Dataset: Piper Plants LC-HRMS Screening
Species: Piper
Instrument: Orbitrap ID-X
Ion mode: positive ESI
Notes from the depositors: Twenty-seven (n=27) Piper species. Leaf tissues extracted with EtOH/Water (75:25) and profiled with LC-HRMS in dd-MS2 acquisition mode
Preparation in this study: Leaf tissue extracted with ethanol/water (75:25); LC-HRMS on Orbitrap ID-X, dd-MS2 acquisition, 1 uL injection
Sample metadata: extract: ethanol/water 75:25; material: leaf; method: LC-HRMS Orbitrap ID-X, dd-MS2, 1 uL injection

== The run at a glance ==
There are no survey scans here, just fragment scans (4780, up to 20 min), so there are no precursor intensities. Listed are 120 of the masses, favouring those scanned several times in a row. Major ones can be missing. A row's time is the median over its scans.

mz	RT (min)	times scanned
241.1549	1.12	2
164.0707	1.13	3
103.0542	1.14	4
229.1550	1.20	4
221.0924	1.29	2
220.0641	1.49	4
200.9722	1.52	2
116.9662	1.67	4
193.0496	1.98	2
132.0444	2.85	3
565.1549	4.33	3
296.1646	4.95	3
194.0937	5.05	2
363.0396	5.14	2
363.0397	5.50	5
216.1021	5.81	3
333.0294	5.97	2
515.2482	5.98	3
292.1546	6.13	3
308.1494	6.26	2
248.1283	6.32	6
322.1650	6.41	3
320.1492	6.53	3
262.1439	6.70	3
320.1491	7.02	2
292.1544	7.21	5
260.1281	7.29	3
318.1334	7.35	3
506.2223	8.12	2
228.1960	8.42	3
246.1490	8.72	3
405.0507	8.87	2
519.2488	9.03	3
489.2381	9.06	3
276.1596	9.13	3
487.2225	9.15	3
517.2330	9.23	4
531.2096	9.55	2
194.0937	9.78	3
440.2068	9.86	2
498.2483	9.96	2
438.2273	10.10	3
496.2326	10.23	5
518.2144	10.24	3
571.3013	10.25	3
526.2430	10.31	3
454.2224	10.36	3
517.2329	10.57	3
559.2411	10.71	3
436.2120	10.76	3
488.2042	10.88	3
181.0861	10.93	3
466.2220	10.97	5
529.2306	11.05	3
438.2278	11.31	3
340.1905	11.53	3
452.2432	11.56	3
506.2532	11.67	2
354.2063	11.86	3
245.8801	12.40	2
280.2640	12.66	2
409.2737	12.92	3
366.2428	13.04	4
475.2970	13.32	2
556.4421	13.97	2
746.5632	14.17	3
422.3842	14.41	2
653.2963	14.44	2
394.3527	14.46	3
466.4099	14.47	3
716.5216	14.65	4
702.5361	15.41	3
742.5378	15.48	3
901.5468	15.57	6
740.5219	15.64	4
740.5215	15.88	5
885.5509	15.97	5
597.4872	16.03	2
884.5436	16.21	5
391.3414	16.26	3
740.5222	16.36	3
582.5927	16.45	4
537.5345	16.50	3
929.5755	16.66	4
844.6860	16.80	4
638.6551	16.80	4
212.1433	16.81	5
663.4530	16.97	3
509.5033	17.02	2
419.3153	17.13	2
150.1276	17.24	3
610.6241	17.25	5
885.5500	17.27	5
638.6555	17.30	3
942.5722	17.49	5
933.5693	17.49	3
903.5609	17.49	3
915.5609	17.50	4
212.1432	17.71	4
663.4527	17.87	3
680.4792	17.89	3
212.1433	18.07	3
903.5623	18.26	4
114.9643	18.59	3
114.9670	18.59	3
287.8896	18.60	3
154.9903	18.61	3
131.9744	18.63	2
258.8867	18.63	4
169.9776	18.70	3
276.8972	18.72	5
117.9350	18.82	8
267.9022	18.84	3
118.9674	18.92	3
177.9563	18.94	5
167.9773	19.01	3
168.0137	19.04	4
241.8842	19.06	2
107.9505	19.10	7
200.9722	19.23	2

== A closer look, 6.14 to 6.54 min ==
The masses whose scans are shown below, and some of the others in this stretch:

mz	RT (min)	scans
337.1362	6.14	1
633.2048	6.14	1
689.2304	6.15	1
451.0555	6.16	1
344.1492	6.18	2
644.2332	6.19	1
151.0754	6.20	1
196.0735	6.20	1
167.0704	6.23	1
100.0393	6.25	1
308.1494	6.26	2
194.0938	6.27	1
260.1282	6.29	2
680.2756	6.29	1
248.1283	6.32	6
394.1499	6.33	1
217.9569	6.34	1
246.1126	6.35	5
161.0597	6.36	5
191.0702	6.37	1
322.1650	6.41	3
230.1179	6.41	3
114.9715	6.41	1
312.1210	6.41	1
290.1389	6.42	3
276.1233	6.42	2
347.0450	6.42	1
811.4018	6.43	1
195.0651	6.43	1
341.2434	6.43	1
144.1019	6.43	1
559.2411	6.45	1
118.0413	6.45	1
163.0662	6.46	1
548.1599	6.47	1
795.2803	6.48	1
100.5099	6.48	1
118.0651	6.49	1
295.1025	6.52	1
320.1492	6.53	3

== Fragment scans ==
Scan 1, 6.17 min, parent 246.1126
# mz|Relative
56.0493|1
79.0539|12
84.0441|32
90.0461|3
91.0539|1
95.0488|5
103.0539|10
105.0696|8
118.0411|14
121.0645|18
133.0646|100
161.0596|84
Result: Composition C14H16NO3+; not identified further. Confidence 1.00.
Annotated peaks: 79.0539 C6H7+ | 84.0441 C4H6NO+ | 95.0488 C6H7O+ | 103.0539 C8H7+ | 105.0696 C8H9+ | 118.0411 C8H6O+• | 121.0645 C8H9O+ | 133.0646 C9H9O+ | 161.0596 C10H9O2+ (loss of C4H7NO)

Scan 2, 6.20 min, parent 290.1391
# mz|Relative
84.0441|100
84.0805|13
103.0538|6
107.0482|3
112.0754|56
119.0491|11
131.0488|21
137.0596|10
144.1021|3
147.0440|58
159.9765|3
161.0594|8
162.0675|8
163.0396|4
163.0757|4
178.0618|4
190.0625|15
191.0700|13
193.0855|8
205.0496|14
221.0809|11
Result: Tentative composition C16H20NO4+. Confidence 0.73.
Annotated peaks: 84.0441 C4H6NO+ | 84.0805 C5H10N+ | 103.0538 C8H7+ | 112.0754 C6H10NO+ | 119.0491 C8H7O+ | 131.0488 C9H7O+ | 137.0596 C8H9O2+ | 147.0440 C9H7O2+ | 161.0594 C10H9O2+ | 163.0757 C10H11O2+ | 190.0625 C11H10O3+• | 191.0700 C11H11O3+ (loss of C5H9NO) | 193.0855 C11H13O3+ (loss of C5H7NO) | 205.0496 C11H9O4+ (loss of C5H11N) | 221.0809 C12H13O4+ (loss of C4H7N)

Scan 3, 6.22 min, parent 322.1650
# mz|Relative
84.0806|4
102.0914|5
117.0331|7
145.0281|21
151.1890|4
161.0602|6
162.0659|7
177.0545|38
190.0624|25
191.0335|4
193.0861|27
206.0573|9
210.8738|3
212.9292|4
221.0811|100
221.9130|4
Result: Composition C17H24NO5+; not identified further. Confidence 0.99.
Annotated peaks: 84.0806 C5H10N+ | 102.0914 C5H12NO+ | 117.0331 C8H5O+ | 145.0281 C9H5O2+ | 161.0602 C10H9O2+ | 177.0545 C10H9O3+ | 190.0624 C11H10O3+• | 191.0335 C10H7O4+ | 193.0861 C11H13O3+ | 221.0811 C12H13O4+

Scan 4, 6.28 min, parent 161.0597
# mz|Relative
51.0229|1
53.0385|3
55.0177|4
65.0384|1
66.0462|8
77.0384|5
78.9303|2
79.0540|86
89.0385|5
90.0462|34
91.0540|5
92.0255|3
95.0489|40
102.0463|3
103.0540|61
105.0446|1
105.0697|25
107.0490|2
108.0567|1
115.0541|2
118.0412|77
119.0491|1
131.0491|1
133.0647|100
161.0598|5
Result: Composition C10H9O2+; not identified further. Possibly formed in the source. Confidence 0.99.
Annotated peaks: 77.0384 C6H5+ (loss of C4H4O2) | 79.0540 C6H7+ (loss of C4H2O2) | 89.0385 C7H5+ (loss of C3H4O2) | 90.0462 C7H6+• | 91.0540 C7H7+ (loss of C3H2O2) | 95.0489 C6H7O+ (loss of C4H2O) | 103.0540 C8H7+ (loss of C2H2O2) | 105.0697 C8H9+ (loss of C2O2) | 118.0412 C8H6O+• | 133.0647 C9H9O+ (loss of CO) | 161.0598 precursor

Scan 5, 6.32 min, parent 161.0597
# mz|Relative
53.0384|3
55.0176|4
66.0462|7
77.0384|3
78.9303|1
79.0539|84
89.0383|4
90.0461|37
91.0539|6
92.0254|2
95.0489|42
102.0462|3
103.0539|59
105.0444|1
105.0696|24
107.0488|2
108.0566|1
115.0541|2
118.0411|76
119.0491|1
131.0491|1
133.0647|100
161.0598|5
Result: Composition C10H9O2+; not identified further. Confidence 0.99.
Annotated peaks: 79.0539 C6H7+ (loss of C4H2O2) | 89.0383 C7H5+ (loss of C3H4O2) | 90.0461 C7H6+• | 91.0539 C7H7+ (loss of C3H2O2) | 95.0489 C6H7O+ (loss of C4H2O) | 103.0539 C8H7+ (loss of C2H2O2) | 105.0696 C8H9+ (loss of C2O2) | 118.0411 C8H6O+• | 133.0647 C9H9O+ (loss of CO) | 161.0598 precursor

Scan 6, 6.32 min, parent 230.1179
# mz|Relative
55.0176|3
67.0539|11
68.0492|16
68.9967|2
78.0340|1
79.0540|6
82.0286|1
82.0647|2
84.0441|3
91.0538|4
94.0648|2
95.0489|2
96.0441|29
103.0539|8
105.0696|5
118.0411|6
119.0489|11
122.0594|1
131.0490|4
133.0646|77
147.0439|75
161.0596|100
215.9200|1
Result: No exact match. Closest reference: Piperlotine A, COc1ccc(C=CC(=O)N2CCCC2)cc1 ([M+H]+ 232.1332), shifted by -2.0157 (-H2). (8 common, 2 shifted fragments) Ion C14H16NO2+, neutral C14H15NO2. The link is tentative.
Annotated peaks: 55.0176 C3H3O+ | 68.0492 C4H6N+ | 79.0540 C6H7+ | 91.0538 C7H7+ | 95.0489 C6H7O+ | 96.0441 C5H6NO+ | 103.0539 C8H7+ | 105.0696 C8H9+ | 122.0594 C7H8NO+ | 131.0490 C9H7O+ (loss of C5H9NO) | 133.0646 C9H9O+ (loss of C5H7NO) | 161.0596 C10H9O2+ (loss of C4H7N)

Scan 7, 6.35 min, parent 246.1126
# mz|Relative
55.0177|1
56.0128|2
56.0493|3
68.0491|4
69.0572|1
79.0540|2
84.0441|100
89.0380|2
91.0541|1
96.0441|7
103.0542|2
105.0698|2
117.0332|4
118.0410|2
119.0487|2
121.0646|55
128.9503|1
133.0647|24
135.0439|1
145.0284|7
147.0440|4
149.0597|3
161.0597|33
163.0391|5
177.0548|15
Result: Composition C14H16NO3+; not identified further. Confidence 1.00.
Annotated peaks: 68.0491 C4H6N+ | 84.0441 C4H6NO+ | 96.0441 C5H6NO+ | 117.0332 C8H5O+ | 121.0646 C8H9O+ | 133.0647 C9H9O+ | 145.0284 C9H5O2+ | 161.0597 C10H9O2+ (loss of C4H7NO) | 163.0391 C9H7O3+ (loss of C5H9N) | 177.0548 C10H9O3+ (loss of C4H7N)

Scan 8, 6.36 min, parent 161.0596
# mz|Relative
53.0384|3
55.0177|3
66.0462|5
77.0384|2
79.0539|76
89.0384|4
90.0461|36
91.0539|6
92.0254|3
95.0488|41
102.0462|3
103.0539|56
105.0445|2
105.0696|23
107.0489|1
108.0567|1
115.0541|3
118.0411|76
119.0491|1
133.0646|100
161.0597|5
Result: Composition C10H9O2+; not identified further. Confidence 0.99.
Annotated peaks: 79.0539 C6H7+ (loss of C4H2O2) | 89.0384 C7H5+ (loss of C3H4O2) | 90.0461 C7H6+• | 91.0539 C7H7+ (loss of C3H2O2) | 95.0488 C6H7O+ (loss of C4H2O) | 103.0539 C8H7+ (loss of C2H2O2) | 105.0696 C8H9+ (loss of C2O2) | 118.0411 C8H6O+• | 133.0646 C9H9O+ (loss of CO) | 161.0597 precursor

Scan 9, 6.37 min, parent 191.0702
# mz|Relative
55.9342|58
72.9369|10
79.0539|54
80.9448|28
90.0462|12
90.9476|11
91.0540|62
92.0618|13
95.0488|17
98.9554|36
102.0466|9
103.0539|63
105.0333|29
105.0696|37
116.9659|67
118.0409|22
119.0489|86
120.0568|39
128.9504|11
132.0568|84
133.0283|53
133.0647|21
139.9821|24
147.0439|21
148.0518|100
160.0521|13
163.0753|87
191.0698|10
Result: Composition C11H11O3+; not identified further. Possibly formed in the source. Confidence 1.00.
Annotated peaks: 79.0539 C6H7+ | 90.0462 C7H6+• | 91.0540 C7H7+ | 92.0618 C7H8+• | 95.0488 C6H7O+ (loss of C5H4O2) | 103.0539 C8H7+ (loss of C3H4O3) | 105.0333 C7H5O+ (loss of C4H6O2) | 105.0696 C8H9+ (loss of C3H2O3) | 118.0409 C8H6O+• | 119.0489 C8H7O+ (loss of C3H4O2) | 120.0568 C8H8O+• | 132.0568 C9H8O+• | 133.0283 C8H5O2+ (loss of C3H6O) | 133.0647 C9H9O+ (loss of C2H2O2) | 147.0439 C9H7O2+ (loss of C2H4O) | 148.0518 C9H8O2+• | 160.0521 C10H8O2+• | 163.0753 C10H11O2+ (loss of CO) | 191.0698 precursor

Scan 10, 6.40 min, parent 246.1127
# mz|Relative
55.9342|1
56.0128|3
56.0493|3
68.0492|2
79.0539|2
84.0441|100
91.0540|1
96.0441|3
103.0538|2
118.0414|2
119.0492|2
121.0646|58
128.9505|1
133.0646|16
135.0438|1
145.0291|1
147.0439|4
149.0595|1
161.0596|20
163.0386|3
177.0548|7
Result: Composition C14H16NO3+; not identified further. Confidence 1.00.
Annotated peaks: 84.0441 C4H6NO+ | 121.0646 C8H9O+ | 133.0646 C9H9O+ | 147.0439 C9H7O2+ (loss of C5H9NO) | 161.0596 C10H9O2+ (loss of C4H7NO) | 177.0548 C10H9O3+ (loss of C4H7N)

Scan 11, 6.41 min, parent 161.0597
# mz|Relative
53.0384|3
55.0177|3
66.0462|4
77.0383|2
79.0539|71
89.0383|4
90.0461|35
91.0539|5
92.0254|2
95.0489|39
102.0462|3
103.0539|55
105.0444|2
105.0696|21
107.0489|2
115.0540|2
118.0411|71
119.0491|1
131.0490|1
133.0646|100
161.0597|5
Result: Composition C10H9O2+; not identified further. Confidence 0.99.
Annotated peaks: 79.0539 C6H7+ (loss of C4H2O2) | 89.0383 C7H5+ (loss of C3H4O2) | 90.0461 C7H6+• | 91.0539 C7H7+ (loss of C3H2O2) | 95.0489 C6H7O+ (loss of C4H2O) | 103.0539 C8H7+ (loss of C2H2O2) | 105.0696 C8H9+ (loss of C2O2) | 118.0411 C8H6O+• | 133.0646 C9H9O+ (loss of CO) | 161.0597 precursor

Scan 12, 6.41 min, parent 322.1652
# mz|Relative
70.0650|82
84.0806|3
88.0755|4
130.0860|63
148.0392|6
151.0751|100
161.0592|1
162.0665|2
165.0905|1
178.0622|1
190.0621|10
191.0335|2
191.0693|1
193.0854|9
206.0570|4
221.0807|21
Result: Composition C17H24NO5+; not identified further. Confidence 0.99.
Annotated peaks: 70.0650 C4H8N+ | 88.0755 C4H10NO+ | 130.0860 C6H12NO2+ | 148.0392 C8H6NO2+ | 151.0751 C9H11O2+ | 193.0854 C11H13O3+ | 221.0807 C12H13O4+

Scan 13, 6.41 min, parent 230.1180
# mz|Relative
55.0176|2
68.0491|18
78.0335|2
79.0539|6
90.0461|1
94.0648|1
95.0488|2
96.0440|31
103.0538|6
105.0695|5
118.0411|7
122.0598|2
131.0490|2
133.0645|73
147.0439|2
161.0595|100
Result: Level 3: related to the [M+H]+ ion of Piperlotine A, COc1ccc(C=CC(=O)N2CCCC2)cc1, with -H2 (-2.0157 Da). 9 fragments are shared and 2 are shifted. That gives C14H15NO2 ([M+H]+). Reads as two fewer hydrogens (one more ring or double bond).
Annotated peaks: 55.0176 C3H3O+ | 68.0491 C4H6N+ | 79.0539 C6H7+ | 95.0488 C6H7O+ | 96.0440 C5H6NO+ | 103.0538 C8H7+ | 105.0695 C8H9+ | 122.0598 C7H8NO+ | 131.0490 C9H7O+ (loss of C5H9NO) | 133.0645 C9H9O+ (loss of C5H7NO) | 161.0595 C10H9O2+ (loss of C4H7N)

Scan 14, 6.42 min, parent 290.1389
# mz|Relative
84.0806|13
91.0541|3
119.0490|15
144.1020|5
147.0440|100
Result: Ion C16H20NO4+, likely [M+H]+ of C16H19NO4; structure open. Confidence 0.82. Class: Cinnamic acids and derivatives.
Structure candidates for C16H19NO4 [M+H]+, most likely first: COC(=O)C1CCCCN1C(=O)C=Cc1ccc(O)cc1: 13% | O=C(O)CC1CCCCN1C(=O)C=Cc1ccc(O)cc1: 7% | other: 80%
Annotated peaks: 84.0806 C5H10N+ | 119.0490 C8H7O+ | 144.1020 C7H14NO2+ | 147.0440 C9H7O2+

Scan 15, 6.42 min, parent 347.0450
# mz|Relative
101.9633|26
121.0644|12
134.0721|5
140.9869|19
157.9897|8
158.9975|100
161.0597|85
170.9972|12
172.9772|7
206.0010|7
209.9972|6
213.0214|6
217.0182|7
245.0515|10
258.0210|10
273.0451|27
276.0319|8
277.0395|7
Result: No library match. No confident formula. Precursor loses C2H2O3 to 273.0451. Low-mass fragments fit 121.0644 C8H9O+.

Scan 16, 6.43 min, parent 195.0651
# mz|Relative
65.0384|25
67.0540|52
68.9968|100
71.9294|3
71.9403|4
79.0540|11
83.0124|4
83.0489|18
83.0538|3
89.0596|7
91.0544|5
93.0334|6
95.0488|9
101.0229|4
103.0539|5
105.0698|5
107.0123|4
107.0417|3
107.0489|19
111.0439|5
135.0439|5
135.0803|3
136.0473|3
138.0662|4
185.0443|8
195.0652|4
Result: Composition C10H11O4+; not identified further. Confidence 1.00.
Annotated peaks: 65.0384 C5H5+ | 67.0540 C5H7+ | 68.9968 C3HO2+ | 79.0540 C6H7+ | 83.0489 C5H7O+ | 91.0544 C7H7+ | 93.0334 C6H5O+ | 95.0488 C6H7O+ | 103.0539 C8H7+ (loss of C2H4O4) | 105.0698 C8H9+ (loss of C2H2O4) | 107.0489 C7H7O+ (loss of C3H4O3) | 111.0439 C6H7O2+ (loss of C4H4O2) | 135.0439 C8H7O2+ (loss of C2H4O2) | 195.0652 precursor

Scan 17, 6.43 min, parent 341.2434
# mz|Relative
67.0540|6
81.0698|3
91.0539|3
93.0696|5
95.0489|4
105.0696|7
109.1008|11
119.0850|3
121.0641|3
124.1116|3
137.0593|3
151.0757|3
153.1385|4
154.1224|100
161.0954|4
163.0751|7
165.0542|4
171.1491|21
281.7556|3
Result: Ion C18H33N2O4+, likely [M+H]+ of C18H32N2O4; structure open. Confidence 0.92. Class: Fatty Acyls.
Annotated peaks: 67.0540 C5H7+ | 93.0696 C7H9+ | 105.0696 C8H9+ | 109.1008 C8H13+ | 153.1385 C9H17N2+ | 154.1224 C9H16NO+ | 163.0751 C10H11O2+ | 165.0542 C9H9O3+ | 171.1491 C9H19N2O+

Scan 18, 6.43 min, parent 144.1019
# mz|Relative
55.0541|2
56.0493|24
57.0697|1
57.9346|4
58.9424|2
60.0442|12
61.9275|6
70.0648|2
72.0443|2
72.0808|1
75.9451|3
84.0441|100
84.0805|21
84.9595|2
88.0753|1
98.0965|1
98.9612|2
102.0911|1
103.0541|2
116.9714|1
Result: Composition C7H14NO2+; not identified further. Confidence 1.00.
Annotated peaks: 56.0493 C3H6N+ (loss of C4H8O2) | 60.0442 C2H6NO+ (loss of C5H8O) | 84.0441 C4H6NO+ (loss of C3H8O) | 84.0805 C5H10N+ (loss of C2H4O2)

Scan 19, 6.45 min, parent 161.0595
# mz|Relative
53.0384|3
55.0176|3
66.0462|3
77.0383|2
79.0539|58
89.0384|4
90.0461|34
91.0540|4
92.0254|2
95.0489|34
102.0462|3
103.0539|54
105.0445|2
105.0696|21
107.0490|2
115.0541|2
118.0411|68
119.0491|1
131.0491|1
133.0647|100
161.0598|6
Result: Composition C10H9O2+; not identified further. Confidence 0.99.
Annotated peaks: 79.0539 C6H7+ (loss of C4H2O2) | 90.0461 C7H6+• | 91.0540 C7H7+ (loss of C3H2O2) | 95.0489 C6H7O+ (loss of C4H2O) | 103.0539 C8H7+ (loss of C2H2O2) | 105.0696 C8H9+ (loss of C2O2) | 118.0411 C8H6O+• | 133.0647 C9H9O+ (loss of CO) | 161.0598 precursor

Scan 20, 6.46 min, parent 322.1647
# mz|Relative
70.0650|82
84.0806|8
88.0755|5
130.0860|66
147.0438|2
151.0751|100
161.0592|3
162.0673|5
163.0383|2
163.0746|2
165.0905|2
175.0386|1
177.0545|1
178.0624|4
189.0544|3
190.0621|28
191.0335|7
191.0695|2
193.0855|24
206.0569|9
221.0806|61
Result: Composition C17H24NO5+; not identified further. Confidence 0.99.
Annotated peaks: 70.0650 C4H8N+ | 84.0806 C5H10N+ | 88.0755 C4H10NO+ | 130.0860 C6H12NO2+ | 151.0751 C9H11O2+ | 190.0621 C11H10O3+• | 191.0335 C10H7O4+ | 193.0855 C11H13O3+ | 221.0806 C12H13O4+

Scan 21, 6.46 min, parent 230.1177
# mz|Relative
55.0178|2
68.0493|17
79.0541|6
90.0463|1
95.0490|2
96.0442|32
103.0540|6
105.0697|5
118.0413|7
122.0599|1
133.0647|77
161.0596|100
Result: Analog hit: Piperlotine A | COc1ccc(C=CC(=O)N2CCCC2)cc1 | [M+H]+ | delta -2.0157 | -H2. (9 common, 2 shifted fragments) Formula C14H15NO2, [M+H]+. Most simply two fewer hydrogens (one more ring or double bond), position undetermined.
Annotated peaks: 55.0178 C3H3O+ | 68.0493 C4H6N+ | 79.0541 C6H7+ | 95.0490 C6H7O+ | 96.0442 C5H6NO+ | 103.0540 C8H7+ | 105.0697 C8H9+ | 122.0599 C7H8NO+ | 133.0647 C9H9O+ (loss of C5H7NO) | 161.0596 C10H9O2+ (loss of C4H7N)

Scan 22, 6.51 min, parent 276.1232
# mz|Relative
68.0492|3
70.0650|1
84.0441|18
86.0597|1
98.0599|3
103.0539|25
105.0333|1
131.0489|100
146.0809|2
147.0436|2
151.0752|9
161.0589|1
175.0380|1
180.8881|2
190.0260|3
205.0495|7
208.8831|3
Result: Ion C15H18NO4+, likely [M+H]+ of C15H17NO4; structure open. Confidence 0.74.
Annotated peaks: 84.0441 C4H6NO+ | 103.0539 C8H7+ | 131.0489 C9H7O+ | 151.0752 C9H11O2+ | 205.0495 C11H9O4+ (loss of C4H9N)

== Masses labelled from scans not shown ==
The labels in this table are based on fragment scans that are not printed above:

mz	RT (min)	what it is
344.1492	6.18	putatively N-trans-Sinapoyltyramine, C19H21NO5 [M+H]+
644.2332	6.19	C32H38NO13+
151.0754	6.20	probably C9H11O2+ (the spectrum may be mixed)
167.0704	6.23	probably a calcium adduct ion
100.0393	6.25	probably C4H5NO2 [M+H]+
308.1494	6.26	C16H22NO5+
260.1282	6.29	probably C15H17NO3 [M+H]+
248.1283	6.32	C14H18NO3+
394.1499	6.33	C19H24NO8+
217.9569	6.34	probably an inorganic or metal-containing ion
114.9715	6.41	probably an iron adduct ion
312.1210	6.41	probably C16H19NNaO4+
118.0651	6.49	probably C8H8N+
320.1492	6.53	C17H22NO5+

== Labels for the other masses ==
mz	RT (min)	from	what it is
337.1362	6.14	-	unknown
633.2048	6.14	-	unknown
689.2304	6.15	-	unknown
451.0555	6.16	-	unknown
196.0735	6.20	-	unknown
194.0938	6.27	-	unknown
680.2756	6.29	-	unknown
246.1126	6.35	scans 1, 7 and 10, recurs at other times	C14H16NO3+ (perhaps background, or a peak's tail)
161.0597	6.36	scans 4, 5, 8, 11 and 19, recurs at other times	C10H9O2+ (perhaps background, or a peak's tail)
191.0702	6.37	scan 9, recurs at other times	C11H11O3+ (perhaps background, or a peak's tail)
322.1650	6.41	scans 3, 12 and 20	C17H24NO5+
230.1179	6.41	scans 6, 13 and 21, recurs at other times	probably C14H15NO2 [M+H]+ (perhaps background, or a peak's tail)
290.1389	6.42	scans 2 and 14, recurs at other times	probably C16H19NO4 [M+H]+ (perhaps background, or a peak's tail)
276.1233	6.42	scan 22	probably C15H17NO4 [M+H]+
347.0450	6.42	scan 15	unknown
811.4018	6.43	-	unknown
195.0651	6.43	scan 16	C10H11O4+
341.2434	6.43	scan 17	probably C18H32N2O4 [M+H]+
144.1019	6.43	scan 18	C7H14NO2+
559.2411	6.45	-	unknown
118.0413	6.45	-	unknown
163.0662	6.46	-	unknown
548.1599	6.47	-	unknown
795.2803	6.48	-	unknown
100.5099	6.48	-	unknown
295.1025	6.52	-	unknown